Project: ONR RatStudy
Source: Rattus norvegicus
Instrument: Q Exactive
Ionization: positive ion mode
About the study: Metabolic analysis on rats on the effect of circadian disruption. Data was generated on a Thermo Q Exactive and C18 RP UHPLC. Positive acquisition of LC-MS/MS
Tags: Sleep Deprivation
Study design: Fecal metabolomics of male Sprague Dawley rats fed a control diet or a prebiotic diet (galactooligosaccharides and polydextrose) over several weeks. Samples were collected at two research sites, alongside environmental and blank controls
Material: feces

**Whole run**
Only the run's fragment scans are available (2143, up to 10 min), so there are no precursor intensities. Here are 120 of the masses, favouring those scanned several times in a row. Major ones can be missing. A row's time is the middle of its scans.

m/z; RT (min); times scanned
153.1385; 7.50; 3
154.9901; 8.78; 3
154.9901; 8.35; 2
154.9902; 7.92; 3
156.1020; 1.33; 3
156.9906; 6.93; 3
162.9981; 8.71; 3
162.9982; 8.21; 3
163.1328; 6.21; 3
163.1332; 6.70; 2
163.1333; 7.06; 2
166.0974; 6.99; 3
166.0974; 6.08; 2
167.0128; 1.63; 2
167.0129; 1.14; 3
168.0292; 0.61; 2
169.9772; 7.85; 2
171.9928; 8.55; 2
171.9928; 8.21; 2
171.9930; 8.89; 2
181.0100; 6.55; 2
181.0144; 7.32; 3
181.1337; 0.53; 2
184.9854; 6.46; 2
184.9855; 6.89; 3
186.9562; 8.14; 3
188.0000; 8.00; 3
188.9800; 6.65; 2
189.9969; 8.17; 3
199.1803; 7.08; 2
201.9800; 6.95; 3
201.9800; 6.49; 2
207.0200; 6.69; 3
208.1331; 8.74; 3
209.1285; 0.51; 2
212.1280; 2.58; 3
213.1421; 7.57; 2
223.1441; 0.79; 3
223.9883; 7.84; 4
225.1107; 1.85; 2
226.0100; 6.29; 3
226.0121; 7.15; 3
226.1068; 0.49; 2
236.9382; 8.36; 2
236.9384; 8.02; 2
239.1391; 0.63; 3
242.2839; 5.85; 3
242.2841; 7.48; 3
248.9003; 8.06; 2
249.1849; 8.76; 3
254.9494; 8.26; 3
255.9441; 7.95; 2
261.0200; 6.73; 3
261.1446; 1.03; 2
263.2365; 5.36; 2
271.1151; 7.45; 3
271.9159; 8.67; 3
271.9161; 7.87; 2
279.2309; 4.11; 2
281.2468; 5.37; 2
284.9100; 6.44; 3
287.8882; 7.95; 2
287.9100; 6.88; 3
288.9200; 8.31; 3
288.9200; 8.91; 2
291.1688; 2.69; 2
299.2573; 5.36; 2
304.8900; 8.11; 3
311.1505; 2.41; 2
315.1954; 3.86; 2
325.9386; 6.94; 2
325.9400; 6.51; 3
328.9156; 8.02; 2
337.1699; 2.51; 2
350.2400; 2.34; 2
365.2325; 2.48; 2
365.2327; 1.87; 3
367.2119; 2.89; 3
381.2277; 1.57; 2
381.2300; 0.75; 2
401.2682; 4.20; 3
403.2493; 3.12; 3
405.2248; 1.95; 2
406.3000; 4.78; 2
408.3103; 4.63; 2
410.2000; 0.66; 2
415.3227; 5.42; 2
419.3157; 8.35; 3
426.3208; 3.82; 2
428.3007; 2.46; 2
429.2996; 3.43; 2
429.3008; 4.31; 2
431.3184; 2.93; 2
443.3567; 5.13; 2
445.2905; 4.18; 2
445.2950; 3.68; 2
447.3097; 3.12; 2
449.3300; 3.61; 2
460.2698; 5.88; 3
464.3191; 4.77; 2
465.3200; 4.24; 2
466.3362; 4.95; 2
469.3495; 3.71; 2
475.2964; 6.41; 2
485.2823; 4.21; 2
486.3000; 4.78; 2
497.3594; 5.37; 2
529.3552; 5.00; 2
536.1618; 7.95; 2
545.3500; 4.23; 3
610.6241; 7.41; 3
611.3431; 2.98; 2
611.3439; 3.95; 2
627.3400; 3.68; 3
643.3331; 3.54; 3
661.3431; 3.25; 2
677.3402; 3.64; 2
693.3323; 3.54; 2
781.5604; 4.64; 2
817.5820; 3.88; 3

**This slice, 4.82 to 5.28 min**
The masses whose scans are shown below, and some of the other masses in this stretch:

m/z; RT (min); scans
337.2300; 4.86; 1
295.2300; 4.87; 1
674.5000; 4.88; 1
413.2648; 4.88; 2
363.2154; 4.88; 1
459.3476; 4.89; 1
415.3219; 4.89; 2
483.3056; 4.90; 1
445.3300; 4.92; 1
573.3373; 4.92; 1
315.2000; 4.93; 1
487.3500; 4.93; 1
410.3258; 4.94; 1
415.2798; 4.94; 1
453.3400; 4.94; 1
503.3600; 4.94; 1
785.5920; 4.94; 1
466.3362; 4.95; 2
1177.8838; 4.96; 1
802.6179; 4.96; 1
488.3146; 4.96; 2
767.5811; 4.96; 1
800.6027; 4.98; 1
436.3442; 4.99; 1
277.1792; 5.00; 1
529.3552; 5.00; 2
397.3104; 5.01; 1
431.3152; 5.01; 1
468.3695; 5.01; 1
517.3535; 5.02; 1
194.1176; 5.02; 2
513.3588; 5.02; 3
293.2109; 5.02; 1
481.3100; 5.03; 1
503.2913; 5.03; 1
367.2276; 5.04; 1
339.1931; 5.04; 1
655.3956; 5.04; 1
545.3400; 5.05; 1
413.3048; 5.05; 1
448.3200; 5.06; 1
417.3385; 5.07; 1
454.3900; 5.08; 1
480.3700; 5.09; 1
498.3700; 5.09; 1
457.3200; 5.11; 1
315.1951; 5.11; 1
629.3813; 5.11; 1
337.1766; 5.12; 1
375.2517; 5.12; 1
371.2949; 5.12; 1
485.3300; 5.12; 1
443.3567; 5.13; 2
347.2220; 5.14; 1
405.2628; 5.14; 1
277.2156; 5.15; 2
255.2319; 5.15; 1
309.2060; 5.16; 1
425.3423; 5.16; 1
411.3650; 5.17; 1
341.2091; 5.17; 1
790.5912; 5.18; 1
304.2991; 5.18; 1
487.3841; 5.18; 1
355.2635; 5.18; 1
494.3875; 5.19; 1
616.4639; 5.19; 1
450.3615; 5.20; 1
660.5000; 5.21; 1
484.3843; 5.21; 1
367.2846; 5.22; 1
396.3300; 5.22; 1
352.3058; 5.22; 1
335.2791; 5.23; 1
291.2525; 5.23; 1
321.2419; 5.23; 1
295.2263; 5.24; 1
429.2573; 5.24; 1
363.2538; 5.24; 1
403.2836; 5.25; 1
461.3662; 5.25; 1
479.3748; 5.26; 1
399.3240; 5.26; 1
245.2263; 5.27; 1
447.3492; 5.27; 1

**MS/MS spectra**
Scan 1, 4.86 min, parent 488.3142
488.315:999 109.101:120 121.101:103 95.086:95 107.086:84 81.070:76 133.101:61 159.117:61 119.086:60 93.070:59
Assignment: Ion formula probably C27H47NNaO3S+. This ion alone may not settle the call.
Peak formulas, by exact mass:
  m/z 81.070 C6H9+
  m/z 93.070 C7H9+
  m/z 95.086 C7H11+
  m/z 107.086 C8H11+
  m/z 109.101 C8H13+
  m/z 119.086 C9H11+
  m/z 121.101 C9H13+
  m/z 133.101 C10H13+
  m/z 159.117 C12H15+
  m/z 488.315 C27H47NNaO3S+ precursor

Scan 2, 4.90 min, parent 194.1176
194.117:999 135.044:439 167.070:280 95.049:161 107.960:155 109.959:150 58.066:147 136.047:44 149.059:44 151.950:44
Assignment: Likely formula C11H15NO2 ([M+H]+, ion C11H16NO2+).
Peak formulas, by exact mass:
  m/z 58.066 C3H8N+ loss of C8H8O2
  m/z 95.049 C6H7O+ loss of C5H9NO
  m/z 135.044 C8H7O2+ loss of C3H9N
  m/z 149.059 C9H9O2+ loss of C2H7N
  m/z 194.117 C11H16NO2+ precursor

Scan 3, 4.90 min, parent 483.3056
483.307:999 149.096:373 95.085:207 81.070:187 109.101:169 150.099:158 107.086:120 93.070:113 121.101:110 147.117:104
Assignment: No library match. Candidate ion formulas, none certain: C25H43N2O7+, score 0.18. Fragments with one fitting formula: 147.117 C11H15+, 121.101 C9H13+, 109.101 C8H13+, 107.086 C8H11+, 95.085 C7H11+, 93.070 C7H9+, 81.070 C6H9+.

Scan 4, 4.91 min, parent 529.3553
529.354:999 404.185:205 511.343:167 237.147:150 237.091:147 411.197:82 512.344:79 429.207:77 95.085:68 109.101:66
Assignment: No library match. No confident formula. Losses from the precursor: H2O to 511.343. Fragments with one fitting formula: 109.101 C8H13+, 95.085 C7H11+.

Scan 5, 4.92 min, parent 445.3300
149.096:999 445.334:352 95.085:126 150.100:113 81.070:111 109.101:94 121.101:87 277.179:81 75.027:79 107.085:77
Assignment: Composition C28H45O4+; not identified further.
Peak formulas, by exact mass:
  m/z 81.070 C6H9+
  m/z 95.085 C7H11+
  m/z 107.085 C8H11+
  m/z 109.101 C8H13+
  m/z 121.101 C9H13+
  m/z 149.096 C10H13O+
  m/z 277.179 C17H25O3+ loss of C11H20O
  m/z 445.334 C28H45O4+ precursor

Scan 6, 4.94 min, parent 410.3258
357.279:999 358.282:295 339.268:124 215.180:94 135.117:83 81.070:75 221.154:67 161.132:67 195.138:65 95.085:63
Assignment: Deoxycholic acid, C24H40O4, [M+NH4]+, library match (level 2). SMILES C1CC2C3CCC4CC(O)CCC4(C)C3CC(O)C2(C)C1C(C)CCC(=O)O Alternative with the same formula: ChenoDeoxyCholic acid (CC(CCC(=O)O)C1CCC2C3C(O)CC4CC(O)CCC4(C)C3CCC12C).
Peak formulas, by exact mass:
  m/z 81.070 C6H9+
  m/z 95.085 C7H11+
  m/z 135.117 C10H15+
  m/z 161.132 C12H17+
  m/z 195.138 C12H19O2+
  m/z 215.180 C16H23+
  m/z 221.154 C14H21O2+ loss of C10H23NO2
  m/z 339.268 C24H35O+
  m/z 357.279 C24H37O2+ loss of 2 H2O + NH3

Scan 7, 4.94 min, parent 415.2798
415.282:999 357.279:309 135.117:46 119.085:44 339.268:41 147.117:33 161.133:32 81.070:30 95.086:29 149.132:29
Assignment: Appears at about the same time as scan 6, and the two masses fit one molecule, C24H40O4, as [M+NH4]+ there and [M+Na]+ here. From this scan alone: Likely ChenoDeoxyCholic acid, CC(CCC(=O)O)C1CCC2C3C(O)CC4CC(O)CCC4(C)C3CCC12C or a close isomer (C24H40O4, [M+Na]+). Likely class: Steroids and steroid derivatives.
Peak formulas, by exact mass:
  m/z 81.070 C6H9+
  m/z 95.086 C7H11+
  m/z 119.085 C9H11+
  m/z 135.117 C10H15+
  m/z 147.117 C11H15+
  m/z 149.132 C11H17+
  m/z 161.133 C12H17+
  m/z 339.268 C24H35O+
  m/z 357.279 C24H37O2+
  m/z 415.282 C24H40NaO4+ precursor

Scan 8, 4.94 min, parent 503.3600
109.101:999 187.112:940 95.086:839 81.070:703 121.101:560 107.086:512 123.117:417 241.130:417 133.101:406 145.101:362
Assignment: Likely formula C28H46N4O4 ([M+H]+, ion C28H47N4O4+). This scan alone may not settle the call.
Peak formulas, by exact mass:
  m/z 81.070 C6H9+
  m/z 95.086 C7H11+
  m/z 107.086 C8H11+
  m/z 109.101 C8H13+
  m/z 121.101 C9H13+
  m/z 123.117 C9H15+
  m/z 133.101 C10H13+
  m/z 145.101 C11H13+
  m/z 187.112 C13H15O+
  m/z 241.130 C10H17N4O3+
Chance of each structure for C28H46N4O4 [M+H]+:
  CCCCCC=CCC=CCCCCCCCC(=O)NCCC(=O)NC(Cc1cncn1C)C(=O)O (in silico), p=0.16
  not listed, p=0.84

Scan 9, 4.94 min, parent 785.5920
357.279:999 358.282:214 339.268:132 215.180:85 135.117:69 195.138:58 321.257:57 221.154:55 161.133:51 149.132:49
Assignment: Comes out with scan 6, and together they fit one molecule, C24H40O4, as [M+NH4]+ there and [2M+H]+ here. That would make the ion C48H81O8+.
Peak formulas, by exact mass:
  m/z 135.117 C10H15+
  m/z 149.132 C11H17+
  m/z 161.133 C12H17+
  m/z 195.138 C12H19O2+
  m/z 215.180 C16H23+
  m/z 221.154 C14H21O2+
  m/z 321.257 C24H33+
  m/z 339.268 C24H35O+
  m/z 357.279 C24H37O2+

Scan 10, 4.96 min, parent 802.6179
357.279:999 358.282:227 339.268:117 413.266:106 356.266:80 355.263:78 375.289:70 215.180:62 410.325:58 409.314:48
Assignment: Elutes with scan 6, and the two masses fit one molecule, C24H40O4, as [M+NH4]+ there and [2M+NH4]+ here. The ion is then C48H84NO8+.
Peak formulas, by exact mass:
  m/z 215.180 C16H23+
  m/z 339.268 C24H35O+
  m/z 355.263 C24H35O2+
  m/z 357.279 C24H37O2+
  m/z 375.289 C24H39O3+
  m/z 409.314 C21H45O7+
  m/z 410.325 C24H44NO4+
  m/z 413.266 C26H37O4+

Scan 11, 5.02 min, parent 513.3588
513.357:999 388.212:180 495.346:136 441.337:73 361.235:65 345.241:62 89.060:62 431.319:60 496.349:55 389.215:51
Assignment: Ion formula probably C32H49O5+. This scan alone may not settle the call.
Peak formulas, by exact mass:
  m/z 345.241 C22H33O3+ loss of C10H16O2
  m/z 361.235 C22H33O4+ loss of C10H16O
  m/z 441.337 C29H45O3+ loss of C3H4O2
  m/z 495.346 C32H47O4+ loss of H2O
  m/z 513.357 C32H49O5+ precursor
Chance of each structure for C32H48O5 [M+H]+:
  AKBA, CC(=O)OC1CCC2(C)C(CCC3(C)C2C(=O)C=C2C4C(C)C(C)CCC4(C)CCC23C)C1(C)C(=O)O, p=0.25
  not listed, p=0.75

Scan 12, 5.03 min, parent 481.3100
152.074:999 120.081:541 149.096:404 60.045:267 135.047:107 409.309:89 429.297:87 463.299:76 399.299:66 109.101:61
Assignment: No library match. No confident formula. Fragments with one fitting formula: 120.081 C8H10N+, 109.101 C8H13+, 60.045 C2H6NO+. Commonly read as 120.081 (phenylalanine immonium), though other structures fit.

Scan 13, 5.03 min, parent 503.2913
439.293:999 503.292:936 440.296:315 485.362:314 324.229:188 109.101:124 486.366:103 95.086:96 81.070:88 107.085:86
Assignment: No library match. No confident formula. Fragments with one fitting formula: 109.101 C8H13+, 107.085 C8H11+, 95.086 C7H11+, 81.070 C6H9+.

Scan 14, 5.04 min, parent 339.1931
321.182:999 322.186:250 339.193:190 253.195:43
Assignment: Likely formula C20H28O3 ([M+Na]+, ion C20H28NaO3+).
Peak formulas, by exact mass:
  m/z 253.195 C19H25+ loss of CH3NaO3
  m/z 321.182 C20H26NaO2+ loss of H2O
  m/z 339.193 C20H28NaO3+ precursor
Chance of each structure for C20H28O3 [M+Na]+:
  CC(C)(O)c1ccc2c(c1)CCC1C(C)(C(=O)O)CCCC21C, p=0.47
  CC(C)c1ccc2c(c1)C(O)CC1C(C)(C(=O)O)CCCC21C, p=0.10
  not listed, p=0.43

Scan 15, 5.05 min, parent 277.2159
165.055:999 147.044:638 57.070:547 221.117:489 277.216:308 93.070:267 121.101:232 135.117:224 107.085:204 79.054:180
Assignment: Composition C18H29O2+; not identified further.

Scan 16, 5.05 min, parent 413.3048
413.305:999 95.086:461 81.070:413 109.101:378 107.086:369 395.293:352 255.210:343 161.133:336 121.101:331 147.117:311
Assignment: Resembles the [M+H-2H2O]+ spectrum of a known compound (CC(CCC(O)C(C)C(=O)O)C1CCC2C3C(O)CC4CC(O)CCC4(C)C3CCC12C, m/z 415.3207); the precursor differs by -H2. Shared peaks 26, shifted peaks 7. Ion formula C27H41O3+. The scaffold is a hypothesis.
Peak formulas, by exact mass:
  m/z 95.086 C7H11+
  m/z 107.086 C8H11+
  m/z 109.101 C8H13+
  m/z 121.101 C9H13+
  m/z 147.117 C11H15+
  m/z 161.133 C12H17+
  m/z 255.210 C19H27+ loss of C8H14O3
  m/z 395.293 C27H39O2+ loss of H2O
  m/z 413.305 C27H41O3+ precursor

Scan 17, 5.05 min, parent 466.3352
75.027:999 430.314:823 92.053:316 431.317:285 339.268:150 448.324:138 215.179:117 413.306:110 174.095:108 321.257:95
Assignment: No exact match. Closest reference: Met-HDCA, CSCCC(NC(=O)CCC(C)C1CCC2C3CC(O)C4CC(O)CCC4(C)C3CCC12C)C(=O)O ([M+H]+ 524.3404), shifted by -58.0055 (-C2H2O2). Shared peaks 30, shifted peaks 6. Likely C27H47NO3S, observed as [M+H]+. The formula is firmer than the structure.
Peak formulas, by exact mass:
  m/z 75.027 C3H7S+
  m/z 92.053 C3H10NS+
  m/z 174.095 C8H16NOS+
  m/z 215.179 C16H23+
  m/z 321.257 C24H33+
  m/z 339.268 C24H35O+
  m/z 430.314 C27H44NOS+ loss of 2 H2O
  m/z 448.324 C27H46NO2S+ loss of H2O

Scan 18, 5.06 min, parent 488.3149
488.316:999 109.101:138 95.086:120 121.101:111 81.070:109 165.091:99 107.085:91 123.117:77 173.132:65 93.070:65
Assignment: Elutes with scan 17, and the two masses fit one molecule, C27H47NO3S, as [M+H]+ there and [M+Na]+ here. From this scan alone: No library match. Candidate ion formulas, none certain: C32H42NO3+, score 0.33. Fragments with one fitting formula: 173.132 C13H17+, 123.117 C9H15+, 121.101 C9H13+, 109.101 C8H13+, 107.085 C8H11+, 95.086 C7H11+, 93.070 C7H9+, 81.070 C6H9+.

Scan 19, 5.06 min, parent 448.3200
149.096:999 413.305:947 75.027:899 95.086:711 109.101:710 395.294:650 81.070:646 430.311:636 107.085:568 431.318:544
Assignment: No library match. No confident formula. Losses from the precursor: H2O to 430.311. Fragments with one fitting formula: 109.101 C8H13+, 107.085 C8H11+, 95.086 C7H11+, 81.070 C6H9+.

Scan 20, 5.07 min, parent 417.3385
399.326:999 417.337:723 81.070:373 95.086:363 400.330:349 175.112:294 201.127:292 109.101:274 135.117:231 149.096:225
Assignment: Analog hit: cholestan-6-oxo-3,5-diol (LMST01010126) | CC(C)CCCC(C)C1CCC2C3CC(=O)C4(O)CC(O)CCC4(C)C3CCC12C | [M+H-H2O]+ | delta +15.9949 | +O. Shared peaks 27, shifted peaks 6. Ion formula C27H45O3+. Treat the relationship as a lead only.
Peak formulas, by exact mass:
  m/z 81.070 C6H9+
  m/z 95.086 C7H11+
  m/z 109.101 C8H13+
  m/z 135.117 C10H15+
  m/z 149.096 C10H13O+
  m/z 175.112 C12H15O+
  m/z 201.127 C14H17O+
  m/z 399.326 C27H43O2+ loss of H2O
  m/z 417.337 C27H45O3+ precursor

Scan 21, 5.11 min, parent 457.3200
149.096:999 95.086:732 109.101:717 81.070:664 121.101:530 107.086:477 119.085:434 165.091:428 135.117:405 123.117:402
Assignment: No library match. No confident formula. Fragments with one fitting formula: 135.117 C10H15+, 123.117 C9H15+, 121.101 C9H13+, 119.085 C9H11+, 109.101 C8H13+, 107.086 C8H11+, 95.086 C7H11+, 81.070 C6H9+.

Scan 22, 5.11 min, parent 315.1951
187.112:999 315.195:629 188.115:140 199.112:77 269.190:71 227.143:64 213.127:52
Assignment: [M+H]+, C20H26O3, c1cc(C(C)C)cc2c1C1(C)CCCC(C)(C(=O)O)C1CC2=O, 1,4a-dimethyl-9-oxo-7-propan-2-yl-3,4,10,10a-tetrahydro-2H-phenanthrene-1-carboxylic acid [level 2].
Peak formulas, by exact mass:
  m/z 187.112 C13H15O+ loss of C7H12O2
  m/z 199.112 C14H15O+ loss of C6H12O2
  m/z 213.127 C15H17O+ loss of C5H10O2
  m/z 227.143 C16H19O+ loss of C4H8O2
  m/z 269.190 C19H25O+ loss of CH2O2
  m/z 315.195 C20H27O3+ precursor

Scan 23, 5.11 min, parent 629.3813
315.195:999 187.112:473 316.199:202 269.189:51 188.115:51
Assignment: Comes out with scan 22, and together they fit one molecule, C20H26O3, as [M+H]+ there and [2M+H]+ here. The ion is then C40H53O6+.
Peak formulas, by exact mass:
  m/z 187.112 C13H15O+
  m/z 269.189 C19H25O+
  m/z 315.195 C20H27O3+

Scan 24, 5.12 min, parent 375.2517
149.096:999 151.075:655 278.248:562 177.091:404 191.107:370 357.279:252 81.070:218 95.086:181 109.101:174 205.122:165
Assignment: Ion formula probably C23H35O4+.
Peak formulas, by exact mass:
  m/z 81.070 C6H9+
  m/z 95.086 C7H11+
  m/z 109.101 C8H13+
  m/z 149.096 C10H13O+
  m/z 151.075 C9H11O2+
  m/z 177.091 C11H13O2+ loss of C12H22O2
  m/z 191.107 C12H15O2+ loss of C11H20O2
  m/z 205.122 C13H17O2+ loss of C10H18O2

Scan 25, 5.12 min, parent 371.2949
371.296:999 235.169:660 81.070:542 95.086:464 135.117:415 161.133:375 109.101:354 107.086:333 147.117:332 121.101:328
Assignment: Composition C25H39O2+; not identified further. Likely class: Steroids and steroid derivatives.
Peak formulas, by exact mass:
  m/z 81.070 C6H9+
  m/z 95.086 C7H11+
  m/z 107.086 C8H11+
  m/z 109.101 C8H13+
  m/z 121.101 C9H13+
  m/z 135.117 C10H15+
  m/z 147.117 C11H15+
  m/z 161.133 C12H17+
  m/z 235.169 C15H23O2+ loss of C10H16
  m/z 371.296 C25H39O2+ precursor

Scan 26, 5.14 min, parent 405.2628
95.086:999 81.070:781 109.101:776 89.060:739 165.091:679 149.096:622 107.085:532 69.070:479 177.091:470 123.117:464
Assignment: Ion formula probably C24H37O5+. This ion alone may not settle the call.
Peak formulas, by exact mass:
  m/z 69.070 C5H9+
  m/z 81.070 C6H9+
  m/z 95.086 C7H11+
  m/z 107.085 C8H11+
  m/z 109.101 C8H13+
  m/z 123.117 C9H15+
  m/z 149.096 C10H13O+
  m/z 165.091 C10H13O2+
  m/z 177.091 C11H13O2+

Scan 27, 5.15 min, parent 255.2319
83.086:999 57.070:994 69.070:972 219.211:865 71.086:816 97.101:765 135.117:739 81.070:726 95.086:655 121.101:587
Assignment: Composition C16H31O2+; not identified further.
Peak formulas, by exact mass:
  m/z 57.070 C4H9+ loss of C12H22O2
  m/z 69.070 C5H9+ loss of C11H22O2
  m/z 71.086 C5H11+ loss of C11H20O2
  m/z 81.070 C6H9+ loss of C10H22O2
  m/z 83.086 C6H11+ loss of C10H20O2
  m/z 95.086 C7H11+ loss of C9H20O2
  m/z 97.101 C7H13+ loss of C9H18O2
  m/z 121.101 C9H13+
  m/z 135.117 C10H15+
  m/z 219.211 C16H27+ loss of 2 H2O

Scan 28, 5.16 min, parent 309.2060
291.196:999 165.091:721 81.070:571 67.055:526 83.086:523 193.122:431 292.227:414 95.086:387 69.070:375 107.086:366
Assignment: Likely formula C18H28O4 ([M+H]+, ion C18H29O4+).
Peak formulas, by exact mass:
  m/z 67.055 C5H7+
  m/z 69.070 C5H9+
  m/z 81.070 C6H9+
  m/z 83.086 C6H11+
  m/z 95.086 C7H11+
  m/z 107.086 C8H11+
  m/z 165.091 C10H13O2+ loss of C8H16O2
  m/z 193.122 C12H17O2+ loss of C6H12O2
  m/z 291.196 C18H27O3+ loss of H2O

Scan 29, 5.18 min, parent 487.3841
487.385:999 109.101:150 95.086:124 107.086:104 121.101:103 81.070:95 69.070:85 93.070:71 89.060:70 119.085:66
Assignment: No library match. No confident formula. Fragments with one fitting formula: 121.101 C9H13+, 119.085 C9H11+, 109.101 C8H13+, 107.086 C8H11+, 95.086 C7H11+, 93.070 C7H9+, 89.060 C4H9O2+, 81.070 C6H9+, 69.070 C5H9+. Commonly read as 89.060 (polyethylene glycol unit), though other structures fit.

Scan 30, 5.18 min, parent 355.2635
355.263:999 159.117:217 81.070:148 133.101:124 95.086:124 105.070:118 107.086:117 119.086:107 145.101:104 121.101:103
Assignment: Composition C24H35O2+; not identified further. Likely class: Steroids and steroid derivatives. Possibly formed in the source.
Peak formulas, by exact mass:
  m/z 81.070 C6H9+
  m/z 95.086 C7H11+
  m/z 105.070 C8H9+
  m/z 107.086 C8H11+
  m/z 119.086 C9H11+
  m/z 121.101 C9H13+
  m/z 133.101 C10H13+
  m/z 145.101 C11H13+
  m/z 159.117 C12H15+ loss of C12H20O2
  m/z 355.263 C24H35O2+ precursor

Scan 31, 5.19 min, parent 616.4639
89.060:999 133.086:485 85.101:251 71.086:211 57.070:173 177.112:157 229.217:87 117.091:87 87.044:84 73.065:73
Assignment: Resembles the [M+NH4]+ spectrum of Polidocanol (CCCCCCCCCCCCOCCOCCOCCOCCOCCOCCOCCOCCOCCO, m/z 600.4681); the precursor differs by +O. (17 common, 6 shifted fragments) So [M+NH4]+ of C30H62O11. Most simply an extra oxygen (hydroxylated or oxidized form), position undetermined. The scaffold is a hypothesis.
Peak formulas, by exact mass:
  m/z 57.070 C4H9+
  m/z 71.086 C5H11+
  m/z 73.065 C4H9O+
  m/z 85.101 C6H13+
  m/z 87.044 C4H7O2+
  m/z 89.060 C4H9O2+
  m/z 117.091 C6H13O2+
  m/z 133.086 C6H13O3+
  m/z 177.112 C8H17O4+
  m/z 229.217 C14H29O2+

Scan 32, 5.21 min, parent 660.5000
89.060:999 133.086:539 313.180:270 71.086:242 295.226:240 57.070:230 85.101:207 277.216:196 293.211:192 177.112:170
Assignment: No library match. No confident formula. Fragments with one fitting formula: 89.060 C4H9O2+, 85.101 C6H13+, 71.086 C5H11+, 57.070 C4H9+. Commonly read as 89.060 (polyethylene glycol unit), though other structures fit.

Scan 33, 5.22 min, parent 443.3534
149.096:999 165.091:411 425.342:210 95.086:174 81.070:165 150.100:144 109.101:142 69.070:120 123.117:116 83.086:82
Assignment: Composition C29H47O3+; not identified further.
Peak formulas, by exact mass:
  m/z 69.070 C5H9+
  m/z 81.070 C6H9+
  m/z 83.086 C6H11+
  m/z 95.086 C7H11+
  m/z 109.101 C8H13+
  m/z 123.117 C9H15+
  m/z 149.096 C10H13O+
  m/z 165.091 C10H13O2+
  m/z 425.342 C29H45O2+ loss of H2O

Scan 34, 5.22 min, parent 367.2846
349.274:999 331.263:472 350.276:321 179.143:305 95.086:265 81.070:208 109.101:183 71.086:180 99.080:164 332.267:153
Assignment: Likely formula C22H38O4 ([M+H]+, ion C22H39O4+).
Peak formulas, by exact mass:
  m/z 71.086 C5H11+
  m/z 81.070 C6H9+
  m/z 95.086 C7H11+
  m/z 99.080 C6H11O+
  m/z 109.101 C8H13+
  m/z 179.143 C12H19O+ loss of C10H20O3
  m/z 331.263 C22H35O2+ loss of 2 H2O
  m/z 349.274 C22H37O3+ loss of H2O

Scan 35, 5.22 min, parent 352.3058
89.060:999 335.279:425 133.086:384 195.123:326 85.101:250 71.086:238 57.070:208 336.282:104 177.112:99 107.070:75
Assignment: Likely formula C18H38O5 ([M+NH4]+, ion C18H42NO5+). Likely class: Organooxygen compounds.
Peak formulas, by exact mass:
  m/z 57.070 C4H9+
  m/z 71.086 C5H11+
  m/z 85.101 C6H13+
  m/z 107.070 C4H11O3+
  m/z 195.123 C8H19O5+ loss of C10H23N
  m/z 335.279 C18H39O5+ loss of NH3
Chance of each structure for C18H38O5 [M+NH4]+:
  2-[2-[2-(2-decoxyethoxy)ethoxy]ethoxy]ethanol, CCCCCCCCCCOCCOCCOCCOCCO, p=0.37
  2-[2-[2-[2-(8-methylnonoxy)ethoxy]ethoxy]ethoxy]ethanol, CC(C)CCCCCCCOCCOCCOCCOCCO, p=0.05
  not listed, p=0.58

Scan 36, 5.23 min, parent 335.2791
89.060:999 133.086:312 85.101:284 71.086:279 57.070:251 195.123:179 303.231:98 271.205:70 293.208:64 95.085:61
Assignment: Comes out with scan 35, and the two masses fit one molecule, C18H38O5, as [M+NH4]+ there and [M+H]+ here. [M+H]+ of C18H38O5; a weak lead is 2-[2-[2-(2-decoxyethoxy)ethoxy]ethoxy]ethanol, CCCCCCCCCCOCCOCCOCCOCCO or something close to it. Likely class: Organooxygen compounds.
Peak formulas, by exact mass:
  m/z 57.070 C4H9+
  m/z 71.086 C5H11+
  m/z 85.101 C6H13+
  m/z 95.085 C7H11+
  m/z 195.123 C8H19O5+ loss of C10H20

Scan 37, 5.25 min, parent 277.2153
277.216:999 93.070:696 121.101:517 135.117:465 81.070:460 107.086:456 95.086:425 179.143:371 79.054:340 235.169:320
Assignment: Composition C18H29O2+; not identified further. Possibly formed in the source.
Peak formulas, by exact mass:
  m/z 79.054 C6H7+ loss of C12H22O2
  m/z 81.070 C6H9+ loss of C12H20O2
  m/z 93.070 C7H9+ loss of C11H20O2
  m/z 95.086 C7H11+ loss of C11H18O2
  m/z 107.086 C8H11+ loss of C10H18O2
  m/z 121.101 C9H13+ loss of C9H16O2
  m/z 135.117 C10H15+ loss of C8H14O2
  m/z 179.143 C12H19O+ loss of C6H10O
  m/z 235.169 C15H23O2+ loss of C3H6
  m/z 277.216 C18H29O2+ precursor

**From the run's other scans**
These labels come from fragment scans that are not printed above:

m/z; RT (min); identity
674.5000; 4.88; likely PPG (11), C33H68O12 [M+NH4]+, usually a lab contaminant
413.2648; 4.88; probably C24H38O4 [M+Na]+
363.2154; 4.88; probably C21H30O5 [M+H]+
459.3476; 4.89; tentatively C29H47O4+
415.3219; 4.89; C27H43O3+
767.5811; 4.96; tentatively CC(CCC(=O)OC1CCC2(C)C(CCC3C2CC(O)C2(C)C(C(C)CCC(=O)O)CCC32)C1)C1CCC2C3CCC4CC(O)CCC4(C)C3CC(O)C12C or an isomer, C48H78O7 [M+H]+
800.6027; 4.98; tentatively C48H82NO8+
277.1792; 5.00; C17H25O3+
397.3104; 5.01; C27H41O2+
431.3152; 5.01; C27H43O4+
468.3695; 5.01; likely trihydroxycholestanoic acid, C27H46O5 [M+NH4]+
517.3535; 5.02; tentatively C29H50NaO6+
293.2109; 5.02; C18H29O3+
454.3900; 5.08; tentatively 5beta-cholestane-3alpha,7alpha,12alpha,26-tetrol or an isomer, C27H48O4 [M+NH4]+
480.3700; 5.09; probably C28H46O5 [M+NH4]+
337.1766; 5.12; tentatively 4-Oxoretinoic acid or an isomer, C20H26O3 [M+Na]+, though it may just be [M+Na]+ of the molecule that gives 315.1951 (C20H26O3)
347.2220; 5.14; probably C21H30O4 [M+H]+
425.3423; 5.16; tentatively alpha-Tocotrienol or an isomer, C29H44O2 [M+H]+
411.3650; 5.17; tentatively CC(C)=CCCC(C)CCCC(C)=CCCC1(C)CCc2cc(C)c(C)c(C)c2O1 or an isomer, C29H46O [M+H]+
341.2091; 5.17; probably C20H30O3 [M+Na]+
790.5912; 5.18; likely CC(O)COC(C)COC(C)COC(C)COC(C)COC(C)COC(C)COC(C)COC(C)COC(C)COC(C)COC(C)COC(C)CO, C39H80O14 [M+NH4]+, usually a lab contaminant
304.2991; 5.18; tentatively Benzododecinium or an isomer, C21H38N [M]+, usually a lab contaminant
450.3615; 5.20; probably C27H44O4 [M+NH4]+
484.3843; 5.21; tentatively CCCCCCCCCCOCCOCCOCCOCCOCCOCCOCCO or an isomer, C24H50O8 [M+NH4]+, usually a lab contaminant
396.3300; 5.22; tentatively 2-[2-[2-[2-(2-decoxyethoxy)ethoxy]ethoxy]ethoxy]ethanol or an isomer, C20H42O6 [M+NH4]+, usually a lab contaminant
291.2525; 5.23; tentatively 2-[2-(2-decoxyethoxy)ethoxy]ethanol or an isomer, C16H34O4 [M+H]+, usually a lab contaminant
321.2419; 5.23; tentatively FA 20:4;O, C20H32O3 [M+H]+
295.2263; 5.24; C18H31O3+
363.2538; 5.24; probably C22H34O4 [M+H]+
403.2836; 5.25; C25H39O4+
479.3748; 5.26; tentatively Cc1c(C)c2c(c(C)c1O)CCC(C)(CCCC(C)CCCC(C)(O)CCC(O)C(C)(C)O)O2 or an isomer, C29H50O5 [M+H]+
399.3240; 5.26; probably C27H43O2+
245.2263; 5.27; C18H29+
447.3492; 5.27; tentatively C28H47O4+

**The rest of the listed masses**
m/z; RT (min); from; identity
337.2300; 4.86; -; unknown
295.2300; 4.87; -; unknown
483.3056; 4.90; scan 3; unknown
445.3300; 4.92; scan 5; C28H45O4+
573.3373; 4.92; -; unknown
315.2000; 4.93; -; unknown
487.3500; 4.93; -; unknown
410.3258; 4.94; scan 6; putatively Deoxycholic acid or an isomer, C24H40O4 [M+NH4]+
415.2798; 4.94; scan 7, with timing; likely ChenoDeoxyCholic acid or an isomer, C24H40O4 [M+Na]+, though it may just be [M+Na]+ of the molecule that gives 410.3258 (putatively Deoxycholic acid or an isomer)
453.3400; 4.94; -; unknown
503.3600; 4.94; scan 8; probably C28H46N4O4 [M+H]+
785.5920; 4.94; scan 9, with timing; probably [2M+H]+ of the molecule that gives 410.3258 (putatively Deoxycholic acid or an isomer)
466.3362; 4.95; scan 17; probably C27H47NO3S [M+H]+
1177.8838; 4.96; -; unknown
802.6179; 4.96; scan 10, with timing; probably [2M+NH4]+ of the molecule that gives 410.3258 (putatively Deoxycholic acid or an isomer)
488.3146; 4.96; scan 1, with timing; probably [M+Na]+ of the molecule that gives 466.3362 (C27H47NO3S)
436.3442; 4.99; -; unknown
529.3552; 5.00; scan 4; unknown
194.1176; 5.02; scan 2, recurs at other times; probably C11H15NO2 [M+H]+ (perhaps background, or a peak's tail)
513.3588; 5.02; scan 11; tentatively C32H49O5+
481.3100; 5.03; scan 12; unknown
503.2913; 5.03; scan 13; unknown
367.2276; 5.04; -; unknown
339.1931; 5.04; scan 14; probably C20H28O3 [M+Na]+
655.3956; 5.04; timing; probably [2M+Na]+ of the molecule that gives 339.1931 (C20H28O3)
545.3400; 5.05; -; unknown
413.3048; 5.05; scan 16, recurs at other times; C27H41O3+ (perhaps background, or a peak's tail)
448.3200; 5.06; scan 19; unknown
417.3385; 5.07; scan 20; C27H45O3+
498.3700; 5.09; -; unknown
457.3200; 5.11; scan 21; unknown
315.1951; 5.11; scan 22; putatively 1,4a-dimethyl-9-oxo-7-propan-2-yl-3,4,10,10a-tetrahydro-2H-phenanthrene-1-carboxylic acid, C20H26O3 [M+H]+
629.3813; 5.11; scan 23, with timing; probably [2M+H]+ of the molecule that gives 315.1951 (C20H26O3)
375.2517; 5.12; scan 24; tentatively C23H35O4+
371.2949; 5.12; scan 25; C25H39O2+
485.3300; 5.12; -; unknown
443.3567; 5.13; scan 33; C29H47O3+
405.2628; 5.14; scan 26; tentatively C24H37O5+
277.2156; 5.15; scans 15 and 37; probably C18H29O2+
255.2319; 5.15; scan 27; C16H31O2+
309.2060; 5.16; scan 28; probably C18H28O4 [M+H]+
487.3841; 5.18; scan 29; unknown
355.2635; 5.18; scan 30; C24H35O2+
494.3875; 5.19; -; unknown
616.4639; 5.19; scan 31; probably C30H62O11 [M+NH4]+
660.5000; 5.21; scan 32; unknown
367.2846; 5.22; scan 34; probably C22H38O4 [M+H]+
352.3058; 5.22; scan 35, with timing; probably [M+NH4]+ of the molecule that gives 335.2791 (C18H38O5), usually a lab contaminant
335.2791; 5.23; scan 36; tentatively 2-[2-[2-(2-decoxyethoxy)ethoxy]ethoxy]ethanol or an isomer, C18H38O5 [M+H]+, usually a lab contaminant
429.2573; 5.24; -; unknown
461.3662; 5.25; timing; probably [M+H-H2O]+ of the molecule that gives 479.3748 (C29H50O5)

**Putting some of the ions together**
- At 4.94 min, 3 masses probably come from one molecule, putatively Deoxycholic acid or an isomer (C24H40O4): 410.3258 [M+NH4]+, 785.5920 [2M+H]+ and 802.6179 [2M+NH4]+.
- At 4.95 min, 2 masses probably come from one molecule, C27H47NO3S: 466.3362 [M+H]+ and 488.3146 [M+Na]+.
- At 5.04 min, 2 masses probably come from one molecule, C20H28O3: 339.1931 [M+Na]+ and 655.3956 [2M+Na]+.
- At 5.11 min, 2 masses probably come from one molecule, putatively 1,4a-dimethyl-9-oxo-7-propan-2-yl-3,4,10,10a-tetrahydro-2H-phenanthrene-1-carboxylic acid (C20H26O3): 315.1951 [M+H]+ and 629.3813 [2M+H]+.
- At 5.23 min, 2 masses probably come from one molecule, tentatively 2-[2-[2-(2-decoxyethoxy)ethoxy]ethoxy]ethanol or an isomer (C18H38O5), usually a lab contaminant: 335.2791 [M+H]+ and 352.3058 [M+NH4]+.
- At 5.26 min, 2 masses probably come from one molecule, tentatively Cc1c(C)c2c(c(C)c1O)CCC(C)(CCCC(C)CCCC(C)(O)CCC(O)C(C)(C)O)O2 or an isomer (C29H50O5): 479.3748 [M+H]+ and 461.3662 [M+H-H2O]+.